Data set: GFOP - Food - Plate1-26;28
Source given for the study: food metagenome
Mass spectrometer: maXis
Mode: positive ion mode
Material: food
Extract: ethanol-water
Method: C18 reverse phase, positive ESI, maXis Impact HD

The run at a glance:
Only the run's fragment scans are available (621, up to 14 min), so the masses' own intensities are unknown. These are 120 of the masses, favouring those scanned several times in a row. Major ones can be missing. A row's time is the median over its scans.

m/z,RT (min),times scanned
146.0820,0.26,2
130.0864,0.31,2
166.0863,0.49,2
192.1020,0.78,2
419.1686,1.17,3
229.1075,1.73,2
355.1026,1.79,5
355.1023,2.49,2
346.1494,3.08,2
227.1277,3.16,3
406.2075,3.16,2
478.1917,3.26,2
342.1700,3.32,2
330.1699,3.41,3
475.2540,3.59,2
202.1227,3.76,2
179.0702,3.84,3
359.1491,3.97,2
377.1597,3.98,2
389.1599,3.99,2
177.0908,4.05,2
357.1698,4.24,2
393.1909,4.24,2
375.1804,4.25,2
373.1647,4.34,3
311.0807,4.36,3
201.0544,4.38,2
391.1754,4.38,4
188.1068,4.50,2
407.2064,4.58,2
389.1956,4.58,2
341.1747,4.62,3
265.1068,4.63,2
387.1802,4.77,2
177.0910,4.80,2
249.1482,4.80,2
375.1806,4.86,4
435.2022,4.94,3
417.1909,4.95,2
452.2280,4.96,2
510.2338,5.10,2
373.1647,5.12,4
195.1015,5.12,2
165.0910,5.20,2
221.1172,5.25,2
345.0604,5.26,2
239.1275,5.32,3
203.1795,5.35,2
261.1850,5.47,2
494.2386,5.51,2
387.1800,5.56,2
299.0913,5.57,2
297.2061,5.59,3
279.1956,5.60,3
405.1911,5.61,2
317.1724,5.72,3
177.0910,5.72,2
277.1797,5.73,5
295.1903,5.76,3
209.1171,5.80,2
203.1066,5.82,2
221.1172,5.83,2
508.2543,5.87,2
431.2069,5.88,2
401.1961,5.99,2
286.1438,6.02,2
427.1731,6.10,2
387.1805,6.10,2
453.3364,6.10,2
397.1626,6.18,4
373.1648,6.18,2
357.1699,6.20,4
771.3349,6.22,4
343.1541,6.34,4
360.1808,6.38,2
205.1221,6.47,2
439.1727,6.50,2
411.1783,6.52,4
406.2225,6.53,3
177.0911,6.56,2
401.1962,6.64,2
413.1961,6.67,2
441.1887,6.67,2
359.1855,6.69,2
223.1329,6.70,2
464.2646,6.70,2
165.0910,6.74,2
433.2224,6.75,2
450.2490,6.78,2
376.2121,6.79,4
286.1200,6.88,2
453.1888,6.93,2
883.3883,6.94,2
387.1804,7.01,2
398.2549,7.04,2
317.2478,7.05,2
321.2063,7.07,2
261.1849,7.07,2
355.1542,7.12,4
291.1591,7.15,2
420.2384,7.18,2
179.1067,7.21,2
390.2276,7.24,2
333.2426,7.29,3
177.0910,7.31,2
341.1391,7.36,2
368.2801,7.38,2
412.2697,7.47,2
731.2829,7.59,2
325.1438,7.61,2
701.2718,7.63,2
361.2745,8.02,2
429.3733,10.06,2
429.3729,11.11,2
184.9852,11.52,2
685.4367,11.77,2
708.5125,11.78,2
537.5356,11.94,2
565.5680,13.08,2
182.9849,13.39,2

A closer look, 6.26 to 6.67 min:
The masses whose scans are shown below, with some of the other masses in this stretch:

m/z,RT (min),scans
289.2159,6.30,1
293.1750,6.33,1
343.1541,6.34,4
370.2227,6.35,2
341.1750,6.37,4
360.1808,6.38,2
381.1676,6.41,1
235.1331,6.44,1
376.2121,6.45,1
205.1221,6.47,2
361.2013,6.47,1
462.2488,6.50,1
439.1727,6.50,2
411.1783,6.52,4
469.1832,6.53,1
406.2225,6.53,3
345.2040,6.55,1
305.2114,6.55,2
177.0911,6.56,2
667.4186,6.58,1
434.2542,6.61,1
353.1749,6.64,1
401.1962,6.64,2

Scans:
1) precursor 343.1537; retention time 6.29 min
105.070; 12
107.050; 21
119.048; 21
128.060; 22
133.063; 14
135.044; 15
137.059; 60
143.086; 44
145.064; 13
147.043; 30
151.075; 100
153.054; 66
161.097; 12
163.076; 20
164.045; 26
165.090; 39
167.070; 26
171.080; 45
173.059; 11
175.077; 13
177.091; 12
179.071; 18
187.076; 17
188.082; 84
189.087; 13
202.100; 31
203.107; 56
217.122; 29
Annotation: Tentatively Obovatifol, CC=Cc1cc(OC)c2c(c1)C(C)C(c1cc(O)c(O)c(OC)c1)O2 or a related isomer (C20H22O5, [M+H]+). Confidence 0.51. Likely class: 2-arylbenzofuran flavonoids.
Fragment ions: 105.070 = C8H9+; 107.050 = C7H7O+; 119.048 = C8H7O+; 135.044 = C8H7O2+; 143.086 = C11H11+; 145.064 = C10H9O+; 151.075 = C9H11O2+; 153.054 = C8H9O3+; 161.097 = C11H13O+; 163.076 = C10H11O2+; 165.090 = C10H13O2+; 167.070 = C9H11O3+; 171.080 = C12H11O+; 173.059 = C11H9O2+; 177.091 = C11H13O2+; 179.071 = C10H11O3+; 187.076 = C12H11O2+; 188.082 = C12H12O2+•; 203.107 = C13H15O2+; 217.122 = C14H17O2+

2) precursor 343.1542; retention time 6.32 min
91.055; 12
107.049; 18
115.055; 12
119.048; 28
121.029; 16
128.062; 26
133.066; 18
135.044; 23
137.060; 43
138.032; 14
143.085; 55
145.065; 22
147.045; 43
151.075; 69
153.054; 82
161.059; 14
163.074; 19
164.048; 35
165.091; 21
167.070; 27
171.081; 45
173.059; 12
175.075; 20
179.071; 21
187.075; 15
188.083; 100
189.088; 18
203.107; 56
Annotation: Ion formula C20H23O5+; adduct and structure open. Confidence 1.00. Likely class: 2-arylbenzofuran flavonoids.
Fragment ions: 91.055 = C7H7+; 107.049 = C7H7O+; 115.055 = C9H7+; 121.029 = C7H5O2+; 128.062 = C10H8+•; 133.066 = C9H9O+; 135.044 = C8H7O2+; 138.032 = C7H6O3+•; 143.085 = C11H11+; 145.065 = C10H9O+; 147.045 = C9H7O2+; 151.075 = C9H11O2+; 153.054 = C8H9O3+; 161.059 = C10H9O2+; 165.091 = C10H13O2+; 167.070 = C9H11O3+; 171.081 = C12H11O+; 173.059 = C11H9O2+; 175.075 = C11H11O2+; 179.071 = C10H11O3+; 187.075 = C12H11O2+; 188.083 = C12H12O2+•; 203.107 = C13H15O2+

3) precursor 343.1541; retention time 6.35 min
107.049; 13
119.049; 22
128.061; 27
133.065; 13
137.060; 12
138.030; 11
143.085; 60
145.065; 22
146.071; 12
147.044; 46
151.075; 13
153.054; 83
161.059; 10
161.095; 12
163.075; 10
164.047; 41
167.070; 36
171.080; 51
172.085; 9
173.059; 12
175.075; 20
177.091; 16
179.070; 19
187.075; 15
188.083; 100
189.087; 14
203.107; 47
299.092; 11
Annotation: Ion formula C20H23O5+; adduct and structure open. Confidence 1.00. Likely class: 2-arylbenzofuran flavonoids.
Fragment ions: 107.049 = C7H7O+; 119.049 = C8H7O+; 128.061 = C10H8+•; 133.065 = C9H9O+; 138.030 = C7H6O3+•; 143.085 = C11H11+; 145.065 = C10H9O+; 147.044 = C9H7O2+; 151.075 = C9H11O2+; 153.054 = C8H9O3+; 161.059 = C10H9O2+; 161.095 = C11H13O+; 163.075 = C10H11O2+; 164.047 = C9H8O3+•; 167.070 = C9H11O3+; 171.080 = C12H11O+; 173.059 = C11H9O2+; 175.075 = C11H11O2+; 177.091 = C11H13O2+; 179.070 = C10H11O3+; 187.075 = C12H11O2+; 188.083 = C12H12O2+•; 203.107 = C13H15O2+; 299.092 = C17H15O5+ (loss of C3H8)

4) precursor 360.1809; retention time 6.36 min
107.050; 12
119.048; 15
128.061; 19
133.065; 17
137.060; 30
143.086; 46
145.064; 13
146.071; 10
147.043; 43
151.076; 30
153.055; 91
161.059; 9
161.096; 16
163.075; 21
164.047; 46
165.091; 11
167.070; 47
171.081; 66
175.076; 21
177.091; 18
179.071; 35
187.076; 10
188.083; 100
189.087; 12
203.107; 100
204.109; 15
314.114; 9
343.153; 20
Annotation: Appears at about the same time as scan 1, and the two masses fit one molecule, C20H22O5, as [M+H]+ there and [M+NH4]+ here. Tentatively Obovatifol, CC=Cc1cc(OC)c2c(c1)C(C)C(c1cc(O)c(O)c(OC)c1)O2 or a related isomer (C20H22O5, [M+NH4]+). Confidence 0.50. Likely class: 2-arylbenzofuran flavonoids.
Candidates for C20H22O5 [M+NH4]+, with the chance of each: 0.14 Obovatifol, CC=Cc1cc(OC)c2c(c1)C(C)C(c1cc(O)c(O)c(OC)c1)O2; 0.86 not listed
Fragment ions: 107.050 = C7H7O+; 119.048 = C8H7O+; 128.061 = C10H8+•; 133.065 = C9H9O+; 143.086 = C11H11+; 145.064 = C10H9O+; 147.043 = C9H7O2+; 151.076 = C9H11O2+; 153.055 = C8H9O3+; 161.059 = C10H9O2+; 161.096 = C11H13O+; 163.075 = C10H11O2+; 164.047 = C9H8O3+•; 165.091 = C10H13O2+; 167.070 = C9H11O3+; 171.081 = C12H11O+; 175.076 = C11H11O2+; 177.091 = C11H13O2+; 179.071 = C10H11O3+; 187.076 = C12H11O2+; 188.083 = C12H12O2+•; 203.107 = C13H15O2+; 343.153 = C20H23O5+ (loss of NH3)

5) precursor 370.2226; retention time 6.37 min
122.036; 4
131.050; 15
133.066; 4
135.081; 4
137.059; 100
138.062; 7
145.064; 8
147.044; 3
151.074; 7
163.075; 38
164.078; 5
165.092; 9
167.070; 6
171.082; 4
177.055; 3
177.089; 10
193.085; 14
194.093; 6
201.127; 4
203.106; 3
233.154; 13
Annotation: Tentatively [4]-Gingerdiol 3,5-diacetate, CCCC(CC(CCc1ccc(O)c(OC)c1)OC(C)=O)OC(C)=O (C19H28O6, [M+NH4]+). Confidence 0.51. Likely class: Phenols.
Candidates for C19H28O6 [M+NH4]+, with the chance of each: 0.51 [4]-Gingerdiol 3,5-diacetate, CCCC(CC(CCc1ccc(O)c(OC)c1)OC(C)=O)OC(C)=O; 0.13 CCCC(CC(CCc1ccc(OC)c(O)c1)OC(C)=O)OC(C)=O; 0.36 not listed
Fragment ions: 131.050 = C9H7O+; 145.064 = C10H9O+; 163.075 = C10H11O2+; 165.092 = C10H13O2+; 167.070 = C9H11O3+; 193.085 = C11H13O3+; 201.127 = C14H17O+; 233.154 = C15H21O2+

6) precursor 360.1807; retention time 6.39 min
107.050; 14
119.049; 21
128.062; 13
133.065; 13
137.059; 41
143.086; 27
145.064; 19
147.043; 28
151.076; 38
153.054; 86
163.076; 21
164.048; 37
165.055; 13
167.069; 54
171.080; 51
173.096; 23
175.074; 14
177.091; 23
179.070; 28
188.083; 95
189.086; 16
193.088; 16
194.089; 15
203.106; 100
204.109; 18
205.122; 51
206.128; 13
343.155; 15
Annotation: Appears at about the same time as scan 1, and together they fit one molecule, C20H22O5, as [M+H]+ there and [M+NH4]+ here. That would make the ion C20H26NO5+.
Candidates for C20H22O5 [M+NH4]+, with the chance of each: 0.14 Obovatifol, CC=Cc1cc(OC)c2c(c1)C(C)C(c1cc(O)c(O)c(OC)c1)O2; 0.86 not listed
Fragment ions: 107.050 = C7H7O+; 119.049 = C8H7O+; 128.062 = C10H8+•; 133.065 = C9H9O+; 143.086 = C11H11+; 145.064 = C10H9O+; 147.043 = C9H7O2+; 151.076 = C9H11O2+; 153.054 = C8H9O3+; 163.076 = C10H11O2+; 165.055 = C9H9O3+; 167.069 = C9H11O3+; 171.080 = C12H11O+; 173.096 = C12H13O+; 177.091 = C11H13O2+; 179.070 = C10H11O3+; 188.083 = C12H12O2+•; 193.088 = C14H11N+•; 203.106 = C13H15O2+; 205.122 = C13H17O2+

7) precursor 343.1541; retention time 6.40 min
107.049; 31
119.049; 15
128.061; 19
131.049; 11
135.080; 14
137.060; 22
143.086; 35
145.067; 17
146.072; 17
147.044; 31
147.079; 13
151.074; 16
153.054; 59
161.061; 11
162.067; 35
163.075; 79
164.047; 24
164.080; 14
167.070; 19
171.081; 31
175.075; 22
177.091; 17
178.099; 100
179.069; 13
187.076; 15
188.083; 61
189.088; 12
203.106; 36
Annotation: Ion formula C20H23O5+; adduct and structure open. Confidence 1.00. Likely class: 2-arylbenzofuran flavonoids.
Fragment ions: 107.049 = C7H7O+; 119.049 = C8H7O+; 128.061 = C10H8+•; 131.049 = C9H7O+; 135.080 = C9H11O+; 143.086 = C11H11+; 146.072 = C10H10O+•; 147.044 = C9H7O2+; 147.079 = C10H11O+; 151.074 = C9H11O2+; 153.054 = C8H9O3+; 162.067 = C10H10O2+•; 163.075 = C10H11O2+; 164.047 = C9H8O3+•; 167.070 = C9H11O3+; 171.081 = C12H11O+; 175.075 = C11H11O2+; 177.091 = C11H13O2+; 178.099 = C11H14O2+•; 179.069 = C10H11O3+; 187.076 = C12H11O2+; 188.083 = C12H12O2+•; 203.106 = C13H15O2+

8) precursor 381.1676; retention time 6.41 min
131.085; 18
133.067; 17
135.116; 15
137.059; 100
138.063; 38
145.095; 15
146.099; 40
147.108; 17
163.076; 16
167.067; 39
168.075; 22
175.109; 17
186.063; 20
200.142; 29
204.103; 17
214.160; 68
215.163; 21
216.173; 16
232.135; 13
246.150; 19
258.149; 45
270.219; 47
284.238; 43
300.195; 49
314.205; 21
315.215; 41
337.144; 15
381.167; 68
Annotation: Ion C21H26NaO5+, likely [M+Na]+ of C21H26O5; structure open. Much of the strong signal is not assigned to this ion.

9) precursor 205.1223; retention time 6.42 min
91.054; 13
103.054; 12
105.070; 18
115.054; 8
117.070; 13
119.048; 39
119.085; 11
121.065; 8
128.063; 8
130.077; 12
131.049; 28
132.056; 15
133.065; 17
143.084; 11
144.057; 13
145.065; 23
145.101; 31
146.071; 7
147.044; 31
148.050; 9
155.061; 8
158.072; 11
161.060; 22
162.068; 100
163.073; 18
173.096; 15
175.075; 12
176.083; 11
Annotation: Ion formula C13H17O2+; adduct and structure open. Confidence 0.92.
Fragment ions: 91.054 = C7H7+; 103.054 = C8H7+; 105.070 = C8H9+; 115.054 = C9H7+ (loss of C4H10O2); 117.070 = C9H9+ (loss of C4H8O2); 119.085 = C9H11+ (loss of C4H6O2); 121.065 = C8H9O+ (loss of C5H8O); 130.077 = C10H10+•; 131.049 = C9H7O+ (loss of C4H10O); 132.056 = C9H8O+•; 133.065 = C9H9O+ (loss of C4H8O); 144.057 = C10H8O+•; 145.065 = C10H9O+ (loss of C3H8O); 145.101 = C11H13+ (loss of C2H4O2); 147.044 = C9H7O2+ (loss of C4H10); 158.072 = C11H10O+•; 161.060 = C10H9O2+ (loss of C3H8); 162.068 = C10H10O2+•; 173.096 = C12H13O+ (loss of CH4O); 175.075 = C11H11O2+ (loss of C2H6); 176.083 = C11H12O2+•

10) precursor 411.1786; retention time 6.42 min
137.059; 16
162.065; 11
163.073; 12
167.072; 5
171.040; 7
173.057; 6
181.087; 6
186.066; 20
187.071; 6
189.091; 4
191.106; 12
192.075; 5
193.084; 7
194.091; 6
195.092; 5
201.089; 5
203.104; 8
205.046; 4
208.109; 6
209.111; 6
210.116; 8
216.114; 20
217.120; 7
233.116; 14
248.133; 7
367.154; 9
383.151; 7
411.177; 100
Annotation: Ion C22H28NaO6+, likely [M+Na]+ of C22H28O6; structure open. This scan alone may not settle the call. Confidence 0.83.
Candidates for C22H28O6 [M+Na]+, with the chance of each: 0.29 C=CCc1cc(OC)c(OC(C)C(O)c2ccc(OC)c(OC)c2)c(OC)c1; 0.15 C=CCc1cc(OC)c(OC(C)C(OC)c2ccc(O)c(OC)c2)c(OC)c1; 0.56 not listed
Fragment ions: 163.073 = C8H12NaO2+; 173.057 = C9H10NaO2+; 186.066 = C10H11NaO2+•; 189.091 = C12H13O2+; 191.106 = C12H15O2+; 193.084 = C9H14NaO3+; 201.089 = C11H14NaO2+; 203.104 = C11H16NaO2+; 208.109 = C12H16O3+•; 216.114 = C14H16O2+•; 217.120 = C12H18NaO2+; 233.116 = C14H17O3+; 411.177 = precursor

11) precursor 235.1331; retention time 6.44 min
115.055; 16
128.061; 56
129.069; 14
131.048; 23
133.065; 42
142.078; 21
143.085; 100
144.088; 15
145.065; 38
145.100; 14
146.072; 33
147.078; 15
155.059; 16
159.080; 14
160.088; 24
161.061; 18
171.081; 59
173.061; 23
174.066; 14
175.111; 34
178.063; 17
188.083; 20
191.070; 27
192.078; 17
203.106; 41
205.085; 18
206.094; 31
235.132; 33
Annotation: Ion formula C14H19O3+; adduct and structure open. Confidence 0.99.
Fragment ions: 131.048 = C9H7O+; 133.065 = C9H9O+; 142.078 = C11H10+•; 143.085 = C11H11+ (loss of C3H8O3); 145.065 = C10H9O+ (loss of C4H10O2); 146.072 = C10H10O+•; 159.080 = C11H11O+ (loss of C3H8O2); 160.088 = C11H12O+•; 171.081 = C12H11O+; 174.066 = C11H10O2+•; 178.063 = C10H10O3+•; 188.083 = C12H12O2+•; 191.070 = C11H11O3+ (loss of C3H8); 192.078 = C11H12O3+•; 203.106 = C13H15O2+ (loss of CH4O); 205.085 = C12H13O3+ (loss of C2H6); 206.094 = C12H14O3+•; 235.132 = precursor

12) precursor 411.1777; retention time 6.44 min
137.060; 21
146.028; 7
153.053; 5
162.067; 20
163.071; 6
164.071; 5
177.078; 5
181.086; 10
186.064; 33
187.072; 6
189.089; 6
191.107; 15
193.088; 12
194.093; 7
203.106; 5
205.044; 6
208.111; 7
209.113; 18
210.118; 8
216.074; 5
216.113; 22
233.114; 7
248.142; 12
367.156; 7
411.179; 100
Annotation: Ion C22H28NaO6+, likely [M+Na]+ of C22H28O6; structure open. This scan alone may not settle the call. Confidence 0.91.
Fragment ions: 153.053 = C6H10NaO3+; 162.067 = C10H10O2+•; 181.086 = C10H13O3+; 186.064 = C10H11NaO2+•; 187.072 = C10H12NaO2+; 189.089 = C10H14NaO2+; 191.107 = C12H15O2+; 194.093 = C11H14O3+•; 203.106 = C13H15O2+; 233.114 = C12H18NaO3+; 411.179 = precursor

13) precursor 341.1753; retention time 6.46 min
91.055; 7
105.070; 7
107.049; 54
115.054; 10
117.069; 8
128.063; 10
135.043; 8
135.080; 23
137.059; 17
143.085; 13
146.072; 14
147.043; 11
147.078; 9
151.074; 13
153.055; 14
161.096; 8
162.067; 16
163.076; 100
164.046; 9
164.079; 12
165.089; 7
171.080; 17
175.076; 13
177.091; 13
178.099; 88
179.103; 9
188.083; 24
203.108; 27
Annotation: Ion formula C21H25O4+; adduct and structure open. Confidence 1.00.
Fragment ions: 91.055 = C7H7+; 105.070 = C8H9+; 107.049 = C7H7O+; 115.054 = C9H7+; 117.069 = C9H9+; 128.063 = C10H8+•; 135.080 = C9H11O+; 143.085 = C11H11+; 146.072 = C10H10O+•; 147.043 = C9H7O2+; 151.074 = C9H11O2+; 153.055 = C8H9O3+; 161.096 = C11H13O+; 162.067 = C10H10O2+•; 163.076 = C10H11O2+; 171.080 = C12H11O+; 175.076 = C11H11O2+; 177.091 = C11H13O2+; 178.099 = C11H14O2+•; 188.083 = C12H12O2+•

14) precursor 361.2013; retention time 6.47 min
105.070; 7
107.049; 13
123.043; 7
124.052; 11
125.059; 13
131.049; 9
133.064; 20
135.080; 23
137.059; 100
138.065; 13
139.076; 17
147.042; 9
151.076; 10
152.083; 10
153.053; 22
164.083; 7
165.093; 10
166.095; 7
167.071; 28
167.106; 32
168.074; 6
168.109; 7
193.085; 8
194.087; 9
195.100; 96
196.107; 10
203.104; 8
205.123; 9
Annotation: Ion C21H29O5+, likely [M+H]+ of C21H28O5; structure open. Confidence 0.95.
Fragment ions: 105.070 = C8H9+; 107.049 = C7H7O+; 123.043 = C7H7O2+; 124.052 = C7H8O2+•; 131.049 = C9H7O+; 133.064 = C9H9O+; 135.080 = C9H11O+; 139.076 = C8H11O2+; 151.076 = C9H11O2+; 167.071 = C9H11O3+; 167.106 = C10H15O2+; 193.085 = C11H13O3+; 205.123 = C13H17O2+

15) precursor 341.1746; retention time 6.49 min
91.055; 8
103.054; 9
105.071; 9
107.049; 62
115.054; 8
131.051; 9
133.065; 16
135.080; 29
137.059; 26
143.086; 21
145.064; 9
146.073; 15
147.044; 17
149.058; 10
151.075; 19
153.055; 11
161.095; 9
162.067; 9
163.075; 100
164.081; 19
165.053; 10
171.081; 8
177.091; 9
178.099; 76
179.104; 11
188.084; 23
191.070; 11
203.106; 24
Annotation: Ion formula C21H25O4+; adduct and structure open. Confidence 1.00.
Fragment ions: 91.055 = C7H7+; 103.054 = C8H7+; 105.071 = C8H9+; 107.049 = C7H7O+; 115.054 = C9H7+; 133.065 = C9H9O+; 135.080 = C9H11O+; 145.064 = C10H9O+; 146.073 = C10H10O+•; 147.044 = C9H7O2+; 151.075 = C9H11O2+; 153.055 = C8H9O3+; 163.075 = C10H11O2+; 171.081 = C12H11O+; 177.091 = C11H13O2+; 178.099 = C11H14O2+•; 188.084 = C12H12O2+•; 191.070 = C11H11O3+; 203.106 = C13H15O2+

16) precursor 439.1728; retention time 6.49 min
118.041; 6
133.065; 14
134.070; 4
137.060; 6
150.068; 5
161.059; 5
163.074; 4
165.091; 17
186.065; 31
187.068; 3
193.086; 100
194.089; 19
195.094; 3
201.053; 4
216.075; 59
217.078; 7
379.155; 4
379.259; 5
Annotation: Tentatively C=CCc1cc(OC)c(OC(C)C(OC(C)=O)c2ccc(O)c(OC)c2)c(OC)c1 or a related isomer (C23H28O7, [M+Na]+). Confidence 0.52.
Candidates for C23H28O7 [M+Na]+, with the chance of each: 0.36 C=CCc1cc(OC)c(OC(C)C(OC(C)=O)c2ccc(O)c(OC)c2)c(OC)c1; 0.64 not listed
Fragment ions: 133.065 = C9H9O+; 161.059 = C10H9O2+; 165.091 = C10H13O2+; 186.065 = C10H11NaO2+•; 193.086 = C11H13O3+; 216.075 = C11H13NaO3+•; 379.155 = C23H23O5+

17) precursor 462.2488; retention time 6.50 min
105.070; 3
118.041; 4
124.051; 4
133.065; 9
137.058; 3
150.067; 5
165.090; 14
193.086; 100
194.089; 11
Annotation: Ion C25H36NO7+, likely [M+NH4]+ of C25H32O7; structure open. Confidence 0.99. Likely class: Benzene and substituted derivatives.
Fragment ions: 133.065 = C9H9O+; 165.090 = C10H13O2+; 193.086 = C11H13O3+

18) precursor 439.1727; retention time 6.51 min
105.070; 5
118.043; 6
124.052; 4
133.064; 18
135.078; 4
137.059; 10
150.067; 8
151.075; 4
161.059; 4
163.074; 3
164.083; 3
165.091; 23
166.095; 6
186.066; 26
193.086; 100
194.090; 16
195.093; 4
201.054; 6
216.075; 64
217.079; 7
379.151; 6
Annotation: Tentatively C=CCc1cc(OC)c(OC(C)C(OC(C)=O)c2ccc(O)c(OC)c2)c(OC)c1 or a related isomer (C23H28O7, [M+Na]+). Confidence 0.52.
Candidates for C23H28O7 [M+Na]+, with the chance of each: 0.36 C=CCc1cc(OC)c(OC(C)C(OC(C)=O)c2ccc(O)c(OC)c2)c(OC)c1; 0.64 not listed
Fragment ions: 105.070 = C8H9+; 133.064 = C9H9O+; 135.078 = C7H12NaO+; 161.059 = C10H9O2+; 165.091 = C10H13O2+; 186.066 = C10H11NaO2+•; 193.086 = C11H13O3+; 201.054 = C12H9O3+; 216.075 = C11H13NaO3+•; 379.151 = C21H24NaO5+ (loss of C2H4O2)

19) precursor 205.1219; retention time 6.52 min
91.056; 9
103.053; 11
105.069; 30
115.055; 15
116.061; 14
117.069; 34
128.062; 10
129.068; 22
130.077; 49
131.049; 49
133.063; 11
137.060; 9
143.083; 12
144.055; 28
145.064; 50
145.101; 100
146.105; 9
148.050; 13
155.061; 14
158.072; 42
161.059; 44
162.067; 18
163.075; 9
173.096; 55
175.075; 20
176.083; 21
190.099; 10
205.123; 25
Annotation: Ion formula C13H17O2+; adduct and structure open. Confidence 0.98.
Fragment ions: 103.053 = C8H7+; 117.069 = C9H9+ (loss of C4H8O2); 128.062 = C10H8+•; 130.077 = C10H10+•; 131.049 = C9H7O+ (loss of C4H10O); 145.064 = C10H9O+ (loss of C3H8O); 145.101 = C11H13+ (loss of C2H4O2); 158.072 = C11H10O+•; 161.059 = C10H9O2+ (loss of C3H8); 162.067 = C10H10O2+•; 163.075 = C10H11O2+ (loss of C3H6); 173.096 = C12H13O+ (loss of CH4O); 175.075 = C11H11O2+ (loss of C2H6); 176.083 = C11H12O2+•; 190.099 = C12H14O2+•; 205.123 = precursor

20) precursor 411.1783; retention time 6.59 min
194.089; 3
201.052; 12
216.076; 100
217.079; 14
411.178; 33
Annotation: Ion C22H28NaO6+, likely [M+Na]+ of C22H28O6; structure open. Confidence 0.98.
Fragment ions: 201.052 = C10H10NaO3+; 216.076 = C11H13NaO3+•; 411.178 = precursor

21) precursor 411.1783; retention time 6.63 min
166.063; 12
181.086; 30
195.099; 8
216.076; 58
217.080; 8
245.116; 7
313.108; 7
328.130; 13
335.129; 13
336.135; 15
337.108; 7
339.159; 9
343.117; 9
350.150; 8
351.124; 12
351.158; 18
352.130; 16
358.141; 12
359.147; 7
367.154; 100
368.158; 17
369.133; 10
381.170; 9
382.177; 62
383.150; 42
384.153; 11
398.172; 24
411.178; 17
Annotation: Ion formula C22H28NaO6+; adduct and structure open. This scan alone may not settle the call.

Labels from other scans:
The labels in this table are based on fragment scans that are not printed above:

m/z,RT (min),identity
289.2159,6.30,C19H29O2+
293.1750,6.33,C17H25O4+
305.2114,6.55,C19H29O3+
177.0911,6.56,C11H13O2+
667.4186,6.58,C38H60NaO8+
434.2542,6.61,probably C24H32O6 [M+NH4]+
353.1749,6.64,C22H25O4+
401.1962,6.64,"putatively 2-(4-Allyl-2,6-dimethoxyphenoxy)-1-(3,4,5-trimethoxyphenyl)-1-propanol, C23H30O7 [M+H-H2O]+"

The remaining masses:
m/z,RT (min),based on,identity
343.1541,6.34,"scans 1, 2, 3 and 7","tentatively Obovatifol or an isomer, C20H22O5 [M+H]+"
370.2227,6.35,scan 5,"tentatively [4]-Gingerdiol 3,5-diacetate, C19H28O6 [M+NH4]+"
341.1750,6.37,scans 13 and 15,C21H25O4+
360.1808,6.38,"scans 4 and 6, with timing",probably [M+NH4]+ of the molecule that gives 343.1541 (tentatively Obovatifol or an isomer)
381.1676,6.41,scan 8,probably C21H26O5 [M+Na]+ (the spectrum may be mixed)
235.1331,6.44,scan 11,C14H19O3+
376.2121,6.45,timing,probably [M+NH4]+ of the molecule that gives 381.1676 (C21H26O5)
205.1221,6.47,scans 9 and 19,C13H17O2+
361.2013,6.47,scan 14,probably C21H28O5 [M+H]+
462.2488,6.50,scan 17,probably C25H32O7 [M+NH4]+
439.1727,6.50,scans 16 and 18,"tentatively C=CCc1cc(OC)c(OC(C)C(OC(C)=O)c2ccc(O)c(OC)c2)c(OC)c1 or an isomer, C23H28O7 [M+Na]+"
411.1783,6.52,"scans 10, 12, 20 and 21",probably C22H28O6 [M+Na]+
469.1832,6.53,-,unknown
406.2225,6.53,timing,probably [M+NH4]+ of the molecule that gives 411.1783 (C22H28O6)
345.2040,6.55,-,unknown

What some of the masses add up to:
- At 6.34 min, 2 masses probably come from one molecule, tentatively Obovatifol or an isomer (C20H22O5): 343.1541 [M+H]+ and 360.1808 [M+NH4]+.
- At 6.41 min, 2 masses probably come from one molecule, C21H26O5: 381.1676 [M+Na]+ and 376.2121 [M+NH4]+.
- At 6.52 min, 2 masses probably come from one molecule, C22H28O6: 411.1783 [M+Na]+ and 406.2225 [M+NH4]+.